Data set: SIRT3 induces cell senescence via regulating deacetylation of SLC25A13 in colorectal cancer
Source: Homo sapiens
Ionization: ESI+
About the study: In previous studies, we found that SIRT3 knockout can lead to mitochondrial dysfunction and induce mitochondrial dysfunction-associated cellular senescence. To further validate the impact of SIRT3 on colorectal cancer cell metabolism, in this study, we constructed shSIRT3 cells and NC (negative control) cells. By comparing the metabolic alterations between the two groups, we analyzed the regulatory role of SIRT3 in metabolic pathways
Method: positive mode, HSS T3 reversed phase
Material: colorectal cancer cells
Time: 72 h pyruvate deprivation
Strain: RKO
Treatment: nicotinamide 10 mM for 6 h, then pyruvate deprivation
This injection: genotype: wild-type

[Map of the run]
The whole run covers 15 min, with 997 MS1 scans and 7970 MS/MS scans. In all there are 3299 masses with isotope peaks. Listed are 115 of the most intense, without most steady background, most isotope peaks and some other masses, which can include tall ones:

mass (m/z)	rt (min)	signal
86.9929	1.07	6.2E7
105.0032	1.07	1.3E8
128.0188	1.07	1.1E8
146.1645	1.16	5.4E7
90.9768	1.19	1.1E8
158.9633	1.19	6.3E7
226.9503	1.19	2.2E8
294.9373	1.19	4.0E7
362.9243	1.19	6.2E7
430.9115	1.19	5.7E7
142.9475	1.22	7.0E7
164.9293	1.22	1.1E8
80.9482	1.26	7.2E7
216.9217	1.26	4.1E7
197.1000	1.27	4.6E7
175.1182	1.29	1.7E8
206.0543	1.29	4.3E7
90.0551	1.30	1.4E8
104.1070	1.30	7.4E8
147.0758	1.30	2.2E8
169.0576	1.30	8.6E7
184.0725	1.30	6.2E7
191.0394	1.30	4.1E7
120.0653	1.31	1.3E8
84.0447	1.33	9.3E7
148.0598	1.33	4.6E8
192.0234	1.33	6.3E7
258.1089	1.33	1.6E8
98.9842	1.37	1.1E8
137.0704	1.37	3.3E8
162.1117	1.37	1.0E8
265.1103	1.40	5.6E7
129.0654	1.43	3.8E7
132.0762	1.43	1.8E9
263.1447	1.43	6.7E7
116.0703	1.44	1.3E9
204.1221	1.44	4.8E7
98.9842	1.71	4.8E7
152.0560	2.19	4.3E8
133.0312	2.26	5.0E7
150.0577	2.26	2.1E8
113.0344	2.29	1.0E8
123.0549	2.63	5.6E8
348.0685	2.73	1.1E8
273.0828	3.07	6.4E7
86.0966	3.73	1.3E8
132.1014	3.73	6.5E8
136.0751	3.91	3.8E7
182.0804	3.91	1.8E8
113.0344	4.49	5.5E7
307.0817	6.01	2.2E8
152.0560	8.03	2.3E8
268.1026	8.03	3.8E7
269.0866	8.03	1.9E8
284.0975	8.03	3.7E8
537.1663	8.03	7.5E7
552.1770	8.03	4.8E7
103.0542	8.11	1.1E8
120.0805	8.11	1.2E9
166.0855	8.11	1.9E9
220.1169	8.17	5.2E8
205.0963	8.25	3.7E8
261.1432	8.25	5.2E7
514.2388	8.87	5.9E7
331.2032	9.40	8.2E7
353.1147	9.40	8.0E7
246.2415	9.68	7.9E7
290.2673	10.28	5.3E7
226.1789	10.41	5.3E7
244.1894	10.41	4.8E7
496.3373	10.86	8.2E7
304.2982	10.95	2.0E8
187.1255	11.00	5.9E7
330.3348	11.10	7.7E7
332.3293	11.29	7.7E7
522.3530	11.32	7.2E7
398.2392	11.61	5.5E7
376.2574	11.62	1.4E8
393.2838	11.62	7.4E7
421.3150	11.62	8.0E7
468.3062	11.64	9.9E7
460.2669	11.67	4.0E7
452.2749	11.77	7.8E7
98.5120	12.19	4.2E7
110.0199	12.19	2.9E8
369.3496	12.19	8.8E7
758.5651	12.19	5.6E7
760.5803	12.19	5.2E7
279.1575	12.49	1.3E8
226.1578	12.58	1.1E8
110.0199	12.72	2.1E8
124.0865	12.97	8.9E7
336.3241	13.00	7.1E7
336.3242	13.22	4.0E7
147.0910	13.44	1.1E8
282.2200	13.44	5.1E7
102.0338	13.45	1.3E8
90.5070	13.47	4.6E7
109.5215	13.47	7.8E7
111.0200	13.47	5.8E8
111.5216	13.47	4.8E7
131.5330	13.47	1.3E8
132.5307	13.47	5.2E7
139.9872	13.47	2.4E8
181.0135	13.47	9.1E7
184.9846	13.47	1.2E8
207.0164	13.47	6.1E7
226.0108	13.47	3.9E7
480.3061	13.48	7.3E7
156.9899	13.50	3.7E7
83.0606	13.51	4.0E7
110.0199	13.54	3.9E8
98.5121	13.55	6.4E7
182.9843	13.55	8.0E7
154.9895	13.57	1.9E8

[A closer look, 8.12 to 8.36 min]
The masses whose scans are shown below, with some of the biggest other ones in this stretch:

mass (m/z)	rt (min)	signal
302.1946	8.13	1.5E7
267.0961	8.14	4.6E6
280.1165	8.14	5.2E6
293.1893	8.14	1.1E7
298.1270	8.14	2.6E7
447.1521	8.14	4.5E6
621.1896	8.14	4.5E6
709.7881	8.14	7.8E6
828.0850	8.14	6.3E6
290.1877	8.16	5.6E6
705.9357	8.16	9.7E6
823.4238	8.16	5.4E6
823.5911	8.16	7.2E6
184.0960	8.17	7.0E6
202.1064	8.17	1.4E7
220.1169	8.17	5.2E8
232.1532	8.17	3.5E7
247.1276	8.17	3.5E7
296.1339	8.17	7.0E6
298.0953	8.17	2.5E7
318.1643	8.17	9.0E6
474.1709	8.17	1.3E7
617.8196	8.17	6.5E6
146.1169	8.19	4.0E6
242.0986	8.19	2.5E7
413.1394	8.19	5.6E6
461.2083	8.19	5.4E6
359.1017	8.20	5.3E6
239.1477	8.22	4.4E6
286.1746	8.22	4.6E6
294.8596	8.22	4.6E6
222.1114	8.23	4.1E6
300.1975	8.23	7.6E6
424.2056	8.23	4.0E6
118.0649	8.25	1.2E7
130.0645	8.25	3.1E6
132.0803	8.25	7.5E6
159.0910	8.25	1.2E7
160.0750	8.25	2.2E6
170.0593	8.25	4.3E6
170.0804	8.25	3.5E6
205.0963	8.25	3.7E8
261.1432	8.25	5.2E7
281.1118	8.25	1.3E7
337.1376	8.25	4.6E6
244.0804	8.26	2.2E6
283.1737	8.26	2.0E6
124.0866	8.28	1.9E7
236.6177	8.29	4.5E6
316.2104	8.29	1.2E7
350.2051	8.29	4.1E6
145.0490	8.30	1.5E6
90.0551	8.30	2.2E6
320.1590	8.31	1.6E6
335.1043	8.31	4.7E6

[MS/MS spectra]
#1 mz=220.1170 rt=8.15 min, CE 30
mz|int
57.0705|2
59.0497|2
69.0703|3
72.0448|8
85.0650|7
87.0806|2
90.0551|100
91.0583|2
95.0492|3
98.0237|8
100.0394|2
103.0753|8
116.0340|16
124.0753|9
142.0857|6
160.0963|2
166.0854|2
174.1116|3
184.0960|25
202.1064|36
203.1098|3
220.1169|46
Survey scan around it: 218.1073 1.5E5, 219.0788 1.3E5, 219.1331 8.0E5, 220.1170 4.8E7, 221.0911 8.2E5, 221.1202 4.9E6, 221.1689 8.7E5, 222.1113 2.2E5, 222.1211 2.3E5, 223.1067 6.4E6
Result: Neutral formula C9H17NO5 ([M+H]+); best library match pantothenic acid, SMILES OC(=O)CCNC(=O)C(O)C(C)(C)CO. Stereochemistry is not determined. Class: Organooxygen compounds.
Peak assignments:
- 57.0705 C4H9+
- 59.0497 C3H7O+
- 69.0703 C5H9+
- 72.0448 C3H6NO+
- 85.0650 C5H9O+
- 87.0806 C5H11O+
- 90.0551 C3H8NO2+
- 95.0492 C6H7O+
- 98.0237 C4H4NO2+
- 100.0394 C4H6NO2+
- 103.0753 C5H11O2+ (piece *C(O)C(C)(C)CO)
- 116.0340 C4H6NO3+ (piece *C(=O)NCCC(=O)O)
- 124.0753 C7H10NO+
- 142.0857 C7H12NO2+ (C2H6O3 lost)
- 160.0963 C7H14NO3+ (piece *CNC(=O)C(O)C(C)(C)CO)
- 166.0854 C9H12NO2+ (3 H2O lost)
- 174.1116 C8H16NO3+ (CH2O2 lost)
- 184.0960 C9H14NO3+ (2 H2O lost)
- 202.1064 C9H16NO4+ (H2O lost)
- 220.1169 precursor

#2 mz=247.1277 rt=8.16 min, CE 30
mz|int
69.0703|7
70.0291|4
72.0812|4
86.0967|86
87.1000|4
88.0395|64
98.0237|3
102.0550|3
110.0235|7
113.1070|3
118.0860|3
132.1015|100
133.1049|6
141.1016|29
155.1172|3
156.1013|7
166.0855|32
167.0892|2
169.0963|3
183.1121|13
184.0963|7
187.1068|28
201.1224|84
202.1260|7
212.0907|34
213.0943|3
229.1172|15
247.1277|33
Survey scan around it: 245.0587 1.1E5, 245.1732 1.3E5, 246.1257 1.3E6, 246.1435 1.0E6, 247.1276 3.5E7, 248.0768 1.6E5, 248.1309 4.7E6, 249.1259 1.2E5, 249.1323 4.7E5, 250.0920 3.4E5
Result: Likely formula C10H18N2O5 ([M+H]+, ion C10H19N2O5+). Confidence 0.97. Likely class: Carboxylic acids and derivatives.
Possible structures for C10H18N2O5 [M+H]+ (probability):
- Asp-Ile, CCC(C)C(NC(=O)C(N)CC(=O)O)C(=O)O, p=23%
- aspartylleucine, CC(C)CC(NC(=O)C(N)CC(=O)O)C(=O)O, p=15%
- other, p=62%
Peak assignments:
- 69.0703 C5H9+
- 86.0967 C5H12N+
- 88.0395 C3H6NO2+
- 110.0235 C5H4NO2+
- 132.1015 C6H14NO2+
- 141.1016 C7H13N2O+
- 156.1013 C8H14NO2+ (C2H5NO3 lost)
- 166.0855 C9H12NO2+
- 183.1121 C9H15N2O2+ (CH2O2 + H2O lost)
- 184.0963 C9H14NO3+ (CH5NO2 lost)
- 187.1068 C8H15N2O3+ (C2H4O2 lost)
- 201.1224 C9H17N2O3+ (CH2O2 lost)
- 212.0907 C10H14NO4+ (H2O + NH3 lost)
- 229.1172 C10H17N2O4+ (H2O lost)
- 247.1277 precursor

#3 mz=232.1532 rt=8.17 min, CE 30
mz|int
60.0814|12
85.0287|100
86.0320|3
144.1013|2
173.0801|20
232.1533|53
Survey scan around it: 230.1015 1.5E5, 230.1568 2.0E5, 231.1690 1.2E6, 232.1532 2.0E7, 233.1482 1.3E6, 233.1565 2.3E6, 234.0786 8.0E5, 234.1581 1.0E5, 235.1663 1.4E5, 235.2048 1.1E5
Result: Lipid CAR 4:0 (C11H21NO4, [M+H]+), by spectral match. Class: acylcarnitine.
Peak assignments:
- 60.0814 C3H10N+
- 85.0287 C4H5O2+
- 144.1013 C7H14NO2+ (C4H8O2 lost)
- 173.0801 C8H13O4+ (C3H9N lost)
- 232.1533 precursor

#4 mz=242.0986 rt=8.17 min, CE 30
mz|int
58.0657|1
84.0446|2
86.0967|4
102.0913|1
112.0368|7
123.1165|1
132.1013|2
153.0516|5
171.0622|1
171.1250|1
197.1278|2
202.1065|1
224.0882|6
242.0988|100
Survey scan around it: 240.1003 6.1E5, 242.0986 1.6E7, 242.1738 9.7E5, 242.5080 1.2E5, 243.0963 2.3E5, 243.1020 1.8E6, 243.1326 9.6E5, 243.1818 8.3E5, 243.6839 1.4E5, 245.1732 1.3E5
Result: Comes out with scan 1, and the two masses fit one molecule, C9H17NO5, as [M+H]+ there and [M+Na]+ here. [M+Na]+ of C9H17NO5, probably pantothenic acid, CC(C)(CO)C(O)C(=O)NCCC(=O)O. Confidence 0.80.
Possible structures for C9H17NO5 [M+Na]+ (probability):
- pantothenic acid, CC(C)(CO)C(O)C(=O)NCCC(=O)O, p=80%
- other, p=20%
Peak assignments:
- 58.0657 C3H8N+
- 84.0446 C4H6NO+
- 86.0967 C5H12N+
- 102.0913 C5H12NO+
- 112.0368 C3H7NNaO2+
- 132.1013 C6H14NO2+
- 153.0516 C6H10NaO3+ (C3H7NO2 lost)
- 171.0622 C6H12NaO4+ (C3H5NO lost)
- 202.1065 C9H16NO4+ (HNaO lost)
- 224.0882 C9H15NNaO4+ (H2O lost)
- 242.0988 precursor

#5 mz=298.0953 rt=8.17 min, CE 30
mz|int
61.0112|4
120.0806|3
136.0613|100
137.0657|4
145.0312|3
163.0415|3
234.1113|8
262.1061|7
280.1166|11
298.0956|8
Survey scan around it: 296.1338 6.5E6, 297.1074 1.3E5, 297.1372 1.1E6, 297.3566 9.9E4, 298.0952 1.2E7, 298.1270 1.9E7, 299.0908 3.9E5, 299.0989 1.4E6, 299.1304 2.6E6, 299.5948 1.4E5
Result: Level 2: 5'-methylthioadenosine | C11H15N5O3S | [M+H]+ | CSCC1OC(n2cnc3c(N)ncnc32)C(O)C1O. Compound class: Nucleosides, nucleotides, and analogues / 5-deoxyribonucleosides.
Peak assignments:
- 61.0112 C2H5S+
- 136.0613 C5H6N5+ protonated adenine
- 145.0312 C6H9O2S+
- 163.0415 C6H11O3S+ (piece *C1OC(CSC)C(O)C1O)
- 298.0956 precursor

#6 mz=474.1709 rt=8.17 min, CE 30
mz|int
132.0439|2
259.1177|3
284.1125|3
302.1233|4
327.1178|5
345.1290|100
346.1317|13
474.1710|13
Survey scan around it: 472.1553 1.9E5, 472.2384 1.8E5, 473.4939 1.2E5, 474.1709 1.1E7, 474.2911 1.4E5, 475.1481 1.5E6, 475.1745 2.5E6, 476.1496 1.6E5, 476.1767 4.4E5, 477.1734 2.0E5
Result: [M+H]+ of C20H23N7O7, probably Folinic acid, Nc1nc(=O)c2c([nH]1)NCC(CNc1ccc(C(=O)NC(CCC(=O)O)C(=O)O)cc1)N2C=O. Confidence 0.73. Likely class: Carboxylic acids and derivatives.
Possible structures for C20H23N7O7 [M+H]+ (probability):
- Folinic acid, Nc1nc(=O)c2c([nH]1)NCC(CNc1ccc(C(=O)NC(CCC(=O)O)C(=O)O)cc1)N2C=O, p=73%
- CN1C(=O)c2nc(N)nc(=O)n2CC1CNc1ccc(C(=O)NC(CCC(=O)O)C(=O)O)cc1, p=5%
- 10-Formyltetrahydrofolate, Nc1nc2c(c(=O)[nH]1)NC(CN(C=O)c1ccc(C(=O)NC(CCC(=O)O)C(=O)O)cc1)CN2, p=3%
- other, p=19%
Peak assignments:
- 327.1178 C14H19N2O7+
- 345.1290 C15H17N6O4+
- 474.1710 precursor

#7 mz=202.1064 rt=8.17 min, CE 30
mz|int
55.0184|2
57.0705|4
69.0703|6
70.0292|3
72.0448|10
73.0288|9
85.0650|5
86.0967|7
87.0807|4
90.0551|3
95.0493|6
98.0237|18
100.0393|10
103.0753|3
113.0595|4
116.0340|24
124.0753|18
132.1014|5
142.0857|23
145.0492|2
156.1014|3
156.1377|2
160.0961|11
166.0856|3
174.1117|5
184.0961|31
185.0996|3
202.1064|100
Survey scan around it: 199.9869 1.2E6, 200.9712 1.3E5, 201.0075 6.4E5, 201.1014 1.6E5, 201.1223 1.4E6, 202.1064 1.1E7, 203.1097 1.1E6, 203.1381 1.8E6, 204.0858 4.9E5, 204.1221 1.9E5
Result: Appears at about the same time as scan 1, and together they fit one molecule, C9H17NO5, as [M+H]+ there and [M+H-H2O]+ here. The ion is then C9H16NO4+.
Peak assignments:
- 55.0184 C3H3O+
- 57.0705 C4H9+
- 69.0703 C5H9+
- 70.0292 C3H4NO+
- 72.0448 C3H6NO+
- 73.0288 C3H5O2+
- 85.0650 C5H9O+
- 86.0967 C5H12N+
- 87.0807 C5H11O+
- 90.0551 C3H8NO2+
- 95.0493 C6H7O+
- 98.0237 C4H4NO2+
- 100.0393 C4H6NO2+
- 103.0753 C5H11O2+ (C4H5NO2 lost)
- 113.0595 C6H9O2+ (C3H7NO2 lost)
- 116.0340 C4H6NO3+ (C5H10O lost)
- 124.0753 C7H10NO+ (C2H6O3 lost)
- 132.1014 C6H14NO2+ (C3H2O2 lost)
- 142.0857 C7H12NO2+ (C2H4O2 lost)
- 145.0492 C6H9O4+ (C3H7N lost)
- 156.1014 C8H14NO2+ (CH2O2 lost)
- 160.0961 C7H14NO3+ (C2H2O lost)
- 166.0856 C9H12NO2+ (2 H2O lost)
- 174.1117 C8H16NO3+ (CO lost)
- 184.0961 C9H14NO3+ (H2O lost)
- 202.1064 precursor

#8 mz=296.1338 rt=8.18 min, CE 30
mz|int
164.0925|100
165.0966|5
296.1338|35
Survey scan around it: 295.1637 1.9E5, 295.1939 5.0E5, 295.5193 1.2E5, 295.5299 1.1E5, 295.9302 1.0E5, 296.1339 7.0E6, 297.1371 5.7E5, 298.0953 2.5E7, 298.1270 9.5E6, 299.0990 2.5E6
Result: Best ion formula, uncertain: C12H18N5O4+. Confidence 0.66.
Possible structures for C12H17N5O4 [M+H]+ (probability):
- N6,N6-Dimethyladenosine, CN(C)c1ncnc2c1ncn2C1OC(CO)C(O)C1O, p=16%
- n6-ethyladenosine, CCNc1ncnc2c1ncn2C1OC(CO)C(O)C1O, p=5%
- other, p=79%
Peak assignments:
- 164.0925 C7H10N5+
- 296.1338 precursor

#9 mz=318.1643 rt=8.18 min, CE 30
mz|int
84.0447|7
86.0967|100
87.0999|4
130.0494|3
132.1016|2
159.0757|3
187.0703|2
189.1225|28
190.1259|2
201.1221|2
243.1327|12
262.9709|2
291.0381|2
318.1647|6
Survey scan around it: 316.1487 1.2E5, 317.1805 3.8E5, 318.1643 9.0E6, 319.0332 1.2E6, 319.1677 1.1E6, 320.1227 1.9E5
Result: Likely formula C13H23N3O6 ([M+H]+, ion C13H24N3O6+). Confidence 0.91. Likely class: Carboxylic acids and derivatives. This scan alone may not settle the call.
Possible structures for C13H23N3O6 [M+H]+ (probability):
- gamma-Glu-Leu-Gly, CC(C)CC(NC(=O)CCC(N)C(=O)O)C(=O)NCC(=O)O, p=13%
- CCC(C)C(NC(=O)CCC(N)C(=O)O)C(=O)NCC(=O)O (in silico), p=9%
- other, p=78%
Peak assignments:
- 84.0447 C4H6NO+
- 86.0967 C5H12N+
- 189.1225 C8H17N2O3+
- 318.1647 precursor

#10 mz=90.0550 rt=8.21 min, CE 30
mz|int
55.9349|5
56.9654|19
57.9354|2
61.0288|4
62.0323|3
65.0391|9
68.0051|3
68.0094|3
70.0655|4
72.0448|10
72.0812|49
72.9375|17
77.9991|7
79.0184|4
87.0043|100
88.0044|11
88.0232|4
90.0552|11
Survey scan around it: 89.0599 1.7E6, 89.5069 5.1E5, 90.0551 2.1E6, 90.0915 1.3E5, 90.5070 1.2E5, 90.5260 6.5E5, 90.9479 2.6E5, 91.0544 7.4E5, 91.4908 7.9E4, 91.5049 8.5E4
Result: Likely formula C3H7NO2 ([M+H]+, ion C3H8NO2+). Some main peaks are unassigned, so the spectrum may be mixed.

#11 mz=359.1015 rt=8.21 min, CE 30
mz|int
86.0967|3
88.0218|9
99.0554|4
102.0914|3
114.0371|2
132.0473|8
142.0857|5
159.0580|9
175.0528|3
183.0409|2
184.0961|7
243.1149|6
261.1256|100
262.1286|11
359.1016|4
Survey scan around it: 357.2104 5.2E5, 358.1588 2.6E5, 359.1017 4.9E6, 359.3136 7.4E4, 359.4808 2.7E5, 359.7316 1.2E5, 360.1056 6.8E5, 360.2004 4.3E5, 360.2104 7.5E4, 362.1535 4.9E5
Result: [M+H]+ of C11H23N2O7PS, probably Phosphopantetheine, CC(C)(COP(=O)(O)O)C(O)C(=O)NCCC(=O)NCCS. Confidence 0.79.
Possible structures for C11H23N2O7PS [M+H]+ (probability):
- Phosphopantetheine, CC(C)(COP(=O)(O)O)C(O)C(=O)NCCC(=O)NCCS, p=79%
- other, p=21%
Peak assignments:
- 88.0218 C3H6NS+
- 132.0473 C5H10NOS+ (piece *CCC(=O)NCCS)
- 142.0857 C7H12NO2+
- 159.0580 C6H11N2OS+
- 184.0961 C9H14NO3+
- 261.1256 C11H21N2O3S+ (piece *CC(C)(C)C(O)C(=O)NCCC(=O)NCCS)
- 359.1016 precursor

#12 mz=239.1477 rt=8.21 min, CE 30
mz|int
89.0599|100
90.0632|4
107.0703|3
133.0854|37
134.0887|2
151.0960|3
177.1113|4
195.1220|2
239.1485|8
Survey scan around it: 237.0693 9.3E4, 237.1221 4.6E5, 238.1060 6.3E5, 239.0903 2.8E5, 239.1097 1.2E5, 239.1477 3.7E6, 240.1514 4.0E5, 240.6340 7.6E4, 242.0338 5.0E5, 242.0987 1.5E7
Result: [M+H]+ of C10H22O6, probably pentaethylene glycol, OCCOCCOCCOCCOCCO. Confidence 0.90. Likely class: Organooxygen compounds.
Possible structures for C10H22O6 [M+H]+ (probability):
- pentaethylene glycol, OCCOCCOCCOCCOCCO, p=90%
- other, p=10%
Peak assignments:
- 89.0599 C4H9O2+ (piece *CCOCCO)
- 133.0854 C6H13O3+ (piece *CCOCCOCCO)
- 177.1113 C8H17O4+ (piece *CCOCCOCCOCCO)
- 239.1485 precursor

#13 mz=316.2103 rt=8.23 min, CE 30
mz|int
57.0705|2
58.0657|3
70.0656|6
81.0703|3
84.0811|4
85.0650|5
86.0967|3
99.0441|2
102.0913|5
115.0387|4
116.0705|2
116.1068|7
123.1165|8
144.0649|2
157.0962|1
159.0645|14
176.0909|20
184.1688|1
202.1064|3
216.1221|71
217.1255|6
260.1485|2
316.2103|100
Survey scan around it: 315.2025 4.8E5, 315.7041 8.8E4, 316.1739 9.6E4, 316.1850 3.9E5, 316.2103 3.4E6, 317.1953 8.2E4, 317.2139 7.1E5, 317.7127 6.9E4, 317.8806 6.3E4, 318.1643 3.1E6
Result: Tentatively COC(=O)CCC(=O)OCCN1C(C)(C)CC(O)CC1(C)C (C16H29NO5, [M+H]+). Confidence 0.63.
Possible structures for C16H29NO5 [M+H]+ (probability):
- COC(=O)CCC(=O)OCCN1C(C)(C)CC(O)CC1(C)C, p=63%
- C=C(CC(=O)OC)OOCCN1C(C)(C)CC(O)CC1(C)C, p=6%
- COC(=O)CCC(=O)OCCN1C(C)(C)CCC(O)C1(C)C, p=3%
- other, p=28%
Peak assignments:
- 70.0656 C4H8N+
- 81.0703 C6H9+
- 84.0811 C5H10N+
- 85.0650 C5H9O+
- 86.0967 C5H12N+
- 102.0913 C5H12NO+
- 115.0387 C5H7O3+
- 116.1068 C6H14NO+
- 123.1165 C9H15+
- 159.0645 C7H11O4+
- 176.0909 C7H14NO4+
- 202.1064 C9H16NO4+
- 216.1221 C10H18NO4+
- 316.2103 precursor

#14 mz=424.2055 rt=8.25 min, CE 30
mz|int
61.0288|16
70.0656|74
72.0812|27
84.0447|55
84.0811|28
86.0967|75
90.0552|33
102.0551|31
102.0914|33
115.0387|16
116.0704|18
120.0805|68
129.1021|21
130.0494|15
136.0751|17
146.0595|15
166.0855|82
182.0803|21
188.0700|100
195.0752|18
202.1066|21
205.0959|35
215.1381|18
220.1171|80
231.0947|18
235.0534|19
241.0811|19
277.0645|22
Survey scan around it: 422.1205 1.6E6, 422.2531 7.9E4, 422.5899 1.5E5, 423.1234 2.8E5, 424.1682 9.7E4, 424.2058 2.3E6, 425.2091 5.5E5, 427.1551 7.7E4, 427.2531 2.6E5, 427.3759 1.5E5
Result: Best ion formula, uncertain: C20H30N3O7+. The call may need more than this one scan. Confidence 0.73.
Possible structures for C20H29N3O7 [M+H]+ (probability):
- Ile-Tyr-Glu, CCC(C)C(N)C(=O)NC(Cc1ccc(O)cc1)C(=O)NC(CCC(=O)O)C(=O)O, p=27%
- Leu-Tyr-Glu, CC(C)CC(N)C(=O)NC(Cc1ccc(O)cc1)C(=O)NC(CCC(=O)O)C(=O)O, p=5%
- other, p=68%
Peak assignments:
- 61.0288 C2H5O2+
- 70.0656 C4H8N+
- 72.0812 C4H10N+
- 84.0447 C4H6NO+
- 84.0811 C5H10N+
- 86.0967 C5H12N+
- 90.0552 C3H8NO2+
- 102.0551 C4H8NO2+
- 102.0914 C5H12NO+
- 115.0387 C5H7O3+
- 116.0704 C5H10NO2+
- 120.0805 C8H10N+
- 129.1021 C6H13N2O+
- 130.0494 C5H8NO3+
- 136.0751 C8H10NO+
- 146.0595 C9H8NO+
- 166.0855 C9H12NO2+
- 182.0803 C9H12NO3+
- 188.0700 C11H10NO2+
- 202.1066 C9H16NO4+
- 215.1381 C10H19N2O3+
- 220.1171 C9H18NO5+
- 241.0811 C10H13N2O5+

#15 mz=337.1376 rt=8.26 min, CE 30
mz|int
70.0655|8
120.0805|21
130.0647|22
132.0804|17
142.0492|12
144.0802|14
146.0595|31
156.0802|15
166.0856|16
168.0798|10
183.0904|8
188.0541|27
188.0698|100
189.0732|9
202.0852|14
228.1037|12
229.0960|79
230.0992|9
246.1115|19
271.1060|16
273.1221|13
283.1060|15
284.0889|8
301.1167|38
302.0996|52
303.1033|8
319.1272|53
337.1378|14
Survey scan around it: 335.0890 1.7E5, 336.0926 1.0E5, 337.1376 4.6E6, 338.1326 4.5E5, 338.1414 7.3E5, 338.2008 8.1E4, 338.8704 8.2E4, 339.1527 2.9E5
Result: Likely formula C16H20N2O6 ([M+H]+, ion C16H21N2O6+). Confidence 0.77.
Possible structures for C16H20N2O6 [M+H]+ (probability):
- NC(Cc1cn(C2OC(CO)C(O)C2O)c2ccccc12)C(=O)O (in silico), p=11%
- other, p=89%
Peak assignments:
- 70.0655 C4H8N+
- 120.0805 C8H10N+
- 130.0647 C9H8N+
- 132.0804 C9H10N+
- 142.0492 C6H8NO3+
- 144.0802 C10H10N+
- 146.0595 C9H8NO+
- 156.0802 C11H10N+
- 166.0856 C9H12NO2+
- 168.0798 C12H10N+
- 188.0698 C11H10NO2+
- 202.0852 C12H12NO2+
- 229.0960 C13H13N2O2+
- 246.1115 C14H16NO3+ (C2H5NO3 lost)
- 273.1221 C15H17N2O3+ (CH2O2 + H2O lost)
- 337.1378 precursor

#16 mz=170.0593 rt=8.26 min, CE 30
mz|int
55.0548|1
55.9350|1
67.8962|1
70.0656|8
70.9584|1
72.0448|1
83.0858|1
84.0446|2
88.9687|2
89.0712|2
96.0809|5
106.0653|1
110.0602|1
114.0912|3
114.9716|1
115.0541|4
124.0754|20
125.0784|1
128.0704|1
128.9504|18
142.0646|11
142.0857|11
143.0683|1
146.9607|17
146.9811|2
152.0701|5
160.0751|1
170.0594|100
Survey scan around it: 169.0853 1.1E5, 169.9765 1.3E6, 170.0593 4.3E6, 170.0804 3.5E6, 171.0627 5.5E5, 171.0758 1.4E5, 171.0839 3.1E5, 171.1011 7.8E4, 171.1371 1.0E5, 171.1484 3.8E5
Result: The ion is C11H8NO+. This scan alone may not settle the call. The spectrum may be mixed.

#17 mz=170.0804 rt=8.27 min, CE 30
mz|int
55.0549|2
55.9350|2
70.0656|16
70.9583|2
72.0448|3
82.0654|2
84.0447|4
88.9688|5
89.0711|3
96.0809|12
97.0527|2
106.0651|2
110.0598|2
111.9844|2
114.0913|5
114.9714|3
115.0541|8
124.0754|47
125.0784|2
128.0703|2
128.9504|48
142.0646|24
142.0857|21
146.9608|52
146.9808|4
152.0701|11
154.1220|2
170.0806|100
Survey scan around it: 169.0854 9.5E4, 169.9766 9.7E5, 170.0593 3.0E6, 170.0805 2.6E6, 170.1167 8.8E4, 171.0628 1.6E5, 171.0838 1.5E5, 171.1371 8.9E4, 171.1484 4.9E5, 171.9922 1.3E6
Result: Best ion formula, uncertain: C8H12NO3+. The spectrum may be mixed.

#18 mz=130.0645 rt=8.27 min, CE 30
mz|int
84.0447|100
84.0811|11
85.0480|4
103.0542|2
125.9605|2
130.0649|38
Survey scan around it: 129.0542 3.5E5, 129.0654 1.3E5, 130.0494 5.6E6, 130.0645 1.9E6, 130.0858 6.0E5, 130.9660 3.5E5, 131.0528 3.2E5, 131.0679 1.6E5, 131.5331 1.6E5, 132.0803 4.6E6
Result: Appears at about the same time as scan 15, whose fragments include this mass, so it may be a piece broken off in the ion source. Without that clue: Best ion formula, uncertain: C9H8N+. Possibly formed in the source. Some main peaks are unassigned, so the spectrum may be mixed. The spectrum may be mixed.

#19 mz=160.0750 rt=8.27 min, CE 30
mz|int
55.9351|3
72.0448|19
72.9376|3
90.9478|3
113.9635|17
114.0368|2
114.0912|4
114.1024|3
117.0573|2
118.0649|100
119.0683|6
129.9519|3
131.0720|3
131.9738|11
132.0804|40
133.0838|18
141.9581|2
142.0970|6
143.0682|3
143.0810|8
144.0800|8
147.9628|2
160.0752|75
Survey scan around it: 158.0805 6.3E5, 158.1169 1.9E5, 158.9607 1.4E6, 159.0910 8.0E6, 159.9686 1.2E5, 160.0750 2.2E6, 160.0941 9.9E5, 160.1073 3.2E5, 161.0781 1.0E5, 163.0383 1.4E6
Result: Tentatively Indole-3-acetaldehyde, O=CCc1c[nH]c2ccccc12 (C10H9NO, [M+H]+). Confidence 0.55. Likely class: Indoles and derivatives.
Possible structures for C10H9NO [M+H]+ (probability):
- Indole-3-acetaldehyde, O=CCc1c[nH]c2ccccc12, p=55%
- other, p=45%
Peak assignments:
- 72.0448 C3H6NO+ (C7H4 lost)
- 118.0649 C8H8N+ (C2H2O lost)
- 132.0804 C9H10N+ (CO lost)
- 160.0752 precursor

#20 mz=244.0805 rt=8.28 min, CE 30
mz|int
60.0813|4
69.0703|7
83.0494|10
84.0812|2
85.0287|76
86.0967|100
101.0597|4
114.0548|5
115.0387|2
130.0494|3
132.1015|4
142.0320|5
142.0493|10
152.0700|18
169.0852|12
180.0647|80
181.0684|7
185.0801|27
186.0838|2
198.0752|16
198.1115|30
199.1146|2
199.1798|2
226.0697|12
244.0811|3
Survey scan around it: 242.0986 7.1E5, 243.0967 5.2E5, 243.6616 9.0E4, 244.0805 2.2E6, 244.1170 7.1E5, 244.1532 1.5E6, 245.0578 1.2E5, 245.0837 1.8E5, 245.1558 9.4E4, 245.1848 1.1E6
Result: Likely formula C10H13NO6 ([M+H]+, ion C10H14NO6+). Confidence 0.82. The spectrum may be mixed.
Possible structures for C10H13NO6 [M+H]+ (probability):
- 2-(3-methyl-2,5-dioxopyrrolidin-1-yl)pentanedioic acid, CC1CC(=O)N(C(CCC(=O)O)C(=O)O)C1=O, p=9%
- 2-(2,6-dioxopiperidin-1-yl)pentanedioic acid, O=C(O)CCC(C(=O)O)N1C(=O)CCCC1=O, p=5%
- 1-(4-carboxy-4-oxobutyl)-5-oxopyrrolidine-2-carboxylic acid, O=C(O)C(=O)CCCN1C(=O)CCC1C(=O)O, p=4%
- other, p=82%
Peak assignments:
- 69.0703 C5H9+
- 83.0494 C5H7O+
- 85.0287 C4H5O2+
- 114.0548 C5H8NO2+
- 142.0493 C6H8NO3+
- 152.0700 C8H10NO2+ (C2H4O4 lost)
- 169.0852 C9H13O3+ (CHNO3 lost)
- 180.0647 C9H10NO3+ (CH2O2 + H2O lost)
- 185.0801 C9H13O4+ (CHNO2 lost)
- 198.0752 C9H12NO4+ (CH2O2 lost)
- 244.0811 precursor

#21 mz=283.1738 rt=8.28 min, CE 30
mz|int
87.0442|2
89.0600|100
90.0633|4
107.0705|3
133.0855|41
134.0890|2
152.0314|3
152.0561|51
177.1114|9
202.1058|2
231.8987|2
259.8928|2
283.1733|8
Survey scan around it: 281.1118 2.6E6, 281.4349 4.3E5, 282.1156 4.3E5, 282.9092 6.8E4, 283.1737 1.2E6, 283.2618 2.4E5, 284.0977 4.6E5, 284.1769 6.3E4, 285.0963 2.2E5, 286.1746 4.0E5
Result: [M+H]+ of C12H26O7, probably Hexaethylene glycol, OCCOCCOCCOCCOCCOCCO. Confidence 0.89. Likely class: Organooxygen compounds.
Possible structures for C12H26O7 [M+H]+ (probability):
- Hexaethylene glycol, OCCOCCOCCOCCOCCOCCO, p=89%
- other, p=11%
Peak assignments:
- 89.0600 C4H9O2+ (piece *CCOCCO)
- 133.0855 C6H13O3+ (piece *CCOCCOCCO)
- 177.1114 C8H17O4+ (piece *CCOCCOCCOCCO)
- 283.1733 precursor

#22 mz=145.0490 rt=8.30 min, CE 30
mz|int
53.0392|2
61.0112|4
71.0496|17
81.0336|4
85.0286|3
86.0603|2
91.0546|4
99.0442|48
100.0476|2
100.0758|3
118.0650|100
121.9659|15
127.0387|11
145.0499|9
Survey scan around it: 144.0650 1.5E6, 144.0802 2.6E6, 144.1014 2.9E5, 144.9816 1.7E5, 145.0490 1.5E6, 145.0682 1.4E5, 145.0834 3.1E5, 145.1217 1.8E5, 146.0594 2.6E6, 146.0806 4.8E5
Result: The ion is C6H9O4+.

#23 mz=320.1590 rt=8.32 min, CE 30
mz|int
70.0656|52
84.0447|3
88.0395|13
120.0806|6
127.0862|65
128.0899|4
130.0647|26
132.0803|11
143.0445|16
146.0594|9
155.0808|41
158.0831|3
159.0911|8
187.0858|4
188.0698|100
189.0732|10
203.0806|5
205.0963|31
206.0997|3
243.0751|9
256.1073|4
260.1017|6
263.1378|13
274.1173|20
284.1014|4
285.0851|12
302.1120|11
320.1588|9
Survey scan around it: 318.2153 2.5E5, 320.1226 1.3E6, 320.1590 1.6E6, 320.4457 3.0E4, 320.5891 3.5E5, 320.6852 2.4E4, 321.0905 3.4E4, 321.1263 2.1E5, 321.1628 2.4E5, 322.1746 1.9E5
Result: [M+H]+ of C16H21N3O4; a weak lead is Gly-Pro-Phe, NCC(=O)N1CCCC1C(=O)NC(Cc1ccccc1)C(=O)O or something close to it. Confidence 0.68. The spectrum may be mixed.
Peak assignments:
- 70.0656 C4H8N+
- 88.0395 C3H6NO2+
- 120.0806 C8H10N+
- 127.0862 C6H11N2O+
- 130.0647 C9H8N+
- 132.0803 C9H10N+
- 143.0445 C5H7N2O3+
- 146.0594 C9H8NO+
- 155.0808 C7H11N2O2+
- 159.0911 C10H11N2+
- 188.0698 C11H10NO2+
- 203.0806 C11H11N2O2+
- 205.0963 C11H13N2O2+
- 263.1378 C14H19N2O3+ (C2H3NO lost)
- 274.1173 C14H16N3O3+ (C2H6O lost)
- 320.1588 precursor

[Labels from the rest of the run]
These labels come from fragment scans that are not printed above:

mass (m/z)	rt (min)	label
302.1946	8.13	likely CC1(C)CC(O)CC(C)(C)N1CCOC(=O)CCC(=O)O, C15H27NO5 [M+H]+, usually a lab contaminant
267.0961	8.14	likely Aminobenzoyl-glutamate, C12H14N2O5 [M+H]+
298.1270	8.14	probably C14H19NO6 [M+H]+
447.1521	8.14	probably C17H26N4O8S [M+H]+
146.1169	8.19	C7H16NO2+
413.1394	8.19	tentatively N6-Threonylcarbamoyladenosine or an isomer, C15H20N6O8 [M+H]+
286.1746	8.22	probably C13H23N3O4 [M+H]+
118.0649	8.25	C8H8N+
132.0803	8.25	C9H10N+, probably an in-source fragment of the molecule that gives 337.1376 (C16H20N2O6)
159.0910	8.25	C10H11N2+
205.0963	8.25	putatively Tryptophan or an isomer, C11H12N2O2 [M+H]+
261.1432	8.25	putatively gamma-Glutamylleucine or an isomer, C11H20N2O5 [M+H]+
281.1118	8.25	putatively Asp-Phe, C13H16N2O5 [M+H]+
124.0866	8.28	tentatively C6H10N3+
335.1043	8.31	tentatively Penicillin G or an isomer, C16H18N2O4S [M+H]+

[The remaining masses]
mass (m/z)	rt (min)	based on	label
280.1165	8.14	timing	probably [M+H-H2O]+ of the molecule that gives 298.1270 (C14H19NO6)
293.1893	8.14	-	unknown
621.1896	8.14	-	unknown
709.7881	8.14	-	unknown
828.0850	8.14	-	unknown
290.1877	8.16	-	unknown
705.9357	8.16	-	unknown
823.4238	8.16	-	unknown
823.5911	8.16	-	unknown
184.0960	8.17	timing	probably [M+H-2H2O]+ of the molecule that gives 220.1169 (putatively pantothenic acid)
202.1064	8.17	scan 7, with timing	probably [M+H-H2O]+ of the molecule that gives 220.1169 (putatively pantothenic acid)
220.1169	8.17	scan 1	putatively pantothenic acid, C9H17NO5 [M+H]+
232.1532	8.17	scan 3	putatively CAR 4:0, C11H21NO4 [M+H]+
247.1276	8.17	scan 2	probably C10H18N2O5 [M+H]+
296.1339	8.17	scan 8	tentatively C12H18N5O4+
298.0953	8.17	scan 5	putatively 5'-methylthioadenosine, C11H15N5O3S [M+H]+
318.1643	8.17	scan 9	probably C13H23N3O6 [M+H]+
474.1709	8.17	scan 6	likely Folinic acid, C20H23N7O7 [M+H]+
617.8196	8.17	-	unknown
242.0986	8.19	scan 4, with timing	probably [M+Na]+ of the molecule that gives 220.1169 (putatively pantothenic acid)
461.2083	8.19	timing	probably [2M+Na]+ of the molecule that gives 220.1169 (putatively pantothenic acid)
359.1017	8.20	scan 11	likely Phosphopantetheine, C11H23N2O7PS [M+H]+
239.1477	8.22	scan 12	likely pentaethylene glycol, C10H22O6 [M+H]+, usually a lab contaminant
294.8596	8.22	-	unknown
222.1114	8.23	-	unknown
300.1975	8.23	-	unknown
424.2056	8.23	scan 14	tentatively C20H30N3O7+
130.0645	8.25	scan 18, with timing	C9H8N+, probably an in-source fragment of the molecule that gives 337.1376 (C16H20N2O6)
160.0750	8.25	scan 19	tentatively Indole-3-acetaldehyde, C10H9NO [M+H]+
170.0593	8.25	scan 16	probably C11H8NO+ (the spectrum may be mixed)
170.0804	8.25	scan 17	tentatively C8H12NO3+ (the spectrum may be mixed)
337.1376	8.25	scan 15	probably C16H20N2O6 [M+H]+
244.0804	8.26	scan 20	probably C10H13NO6 [M+H]+ (the spectrum may be mixed)
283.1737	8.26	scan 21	likely Hexaethylene glycol, C12H26O7 [M+H]+, usually a lab contaminant
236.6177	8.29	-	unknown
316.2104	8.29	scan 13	tentatively COC(=O)CCC(=O)OCCN1C(C)(C)CC(O)CC1(C)C, C16H29NO5 [M+H]+, usually a lab contaminant
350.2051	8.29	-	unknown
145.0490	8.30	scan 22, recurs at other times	probably C6H9O4+ (perhaps background, or a peak's tail)
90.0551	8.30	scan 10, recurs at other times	probably C3H7NO2 [M+H]+ (the spectrum may be mixed) (perhaps background, or a peak's tail)
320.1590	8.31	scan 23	tentatively Gly-Pro-Phe or an isomer, C16H21N3O4 [M+H]+ (the spectrum may be mixed)

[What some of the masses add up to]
- At 8.14 min, 2 masses probably come from one molecule, C14H19NO6: 298.1270 [M+H]+ and 280.1165 [M+H-H2O]+.
- At 8.17 min, 5 masses probably come from one molecule, putatively pantothenic acid (C9H17NO5): 220.1169 [M+H]+, 242.0986 [M+Na]+, 202.1064 [M+H-H2O]+, 184.0960 [M+H-2H2O]+ and 461.2083 [2M+Na]+.
- At 8.25 min, 3 masses probably come from one molecule, C16H20N2O6: 337.1376 [M+H]+, 130.0645 fragment and 132.0803 fragment.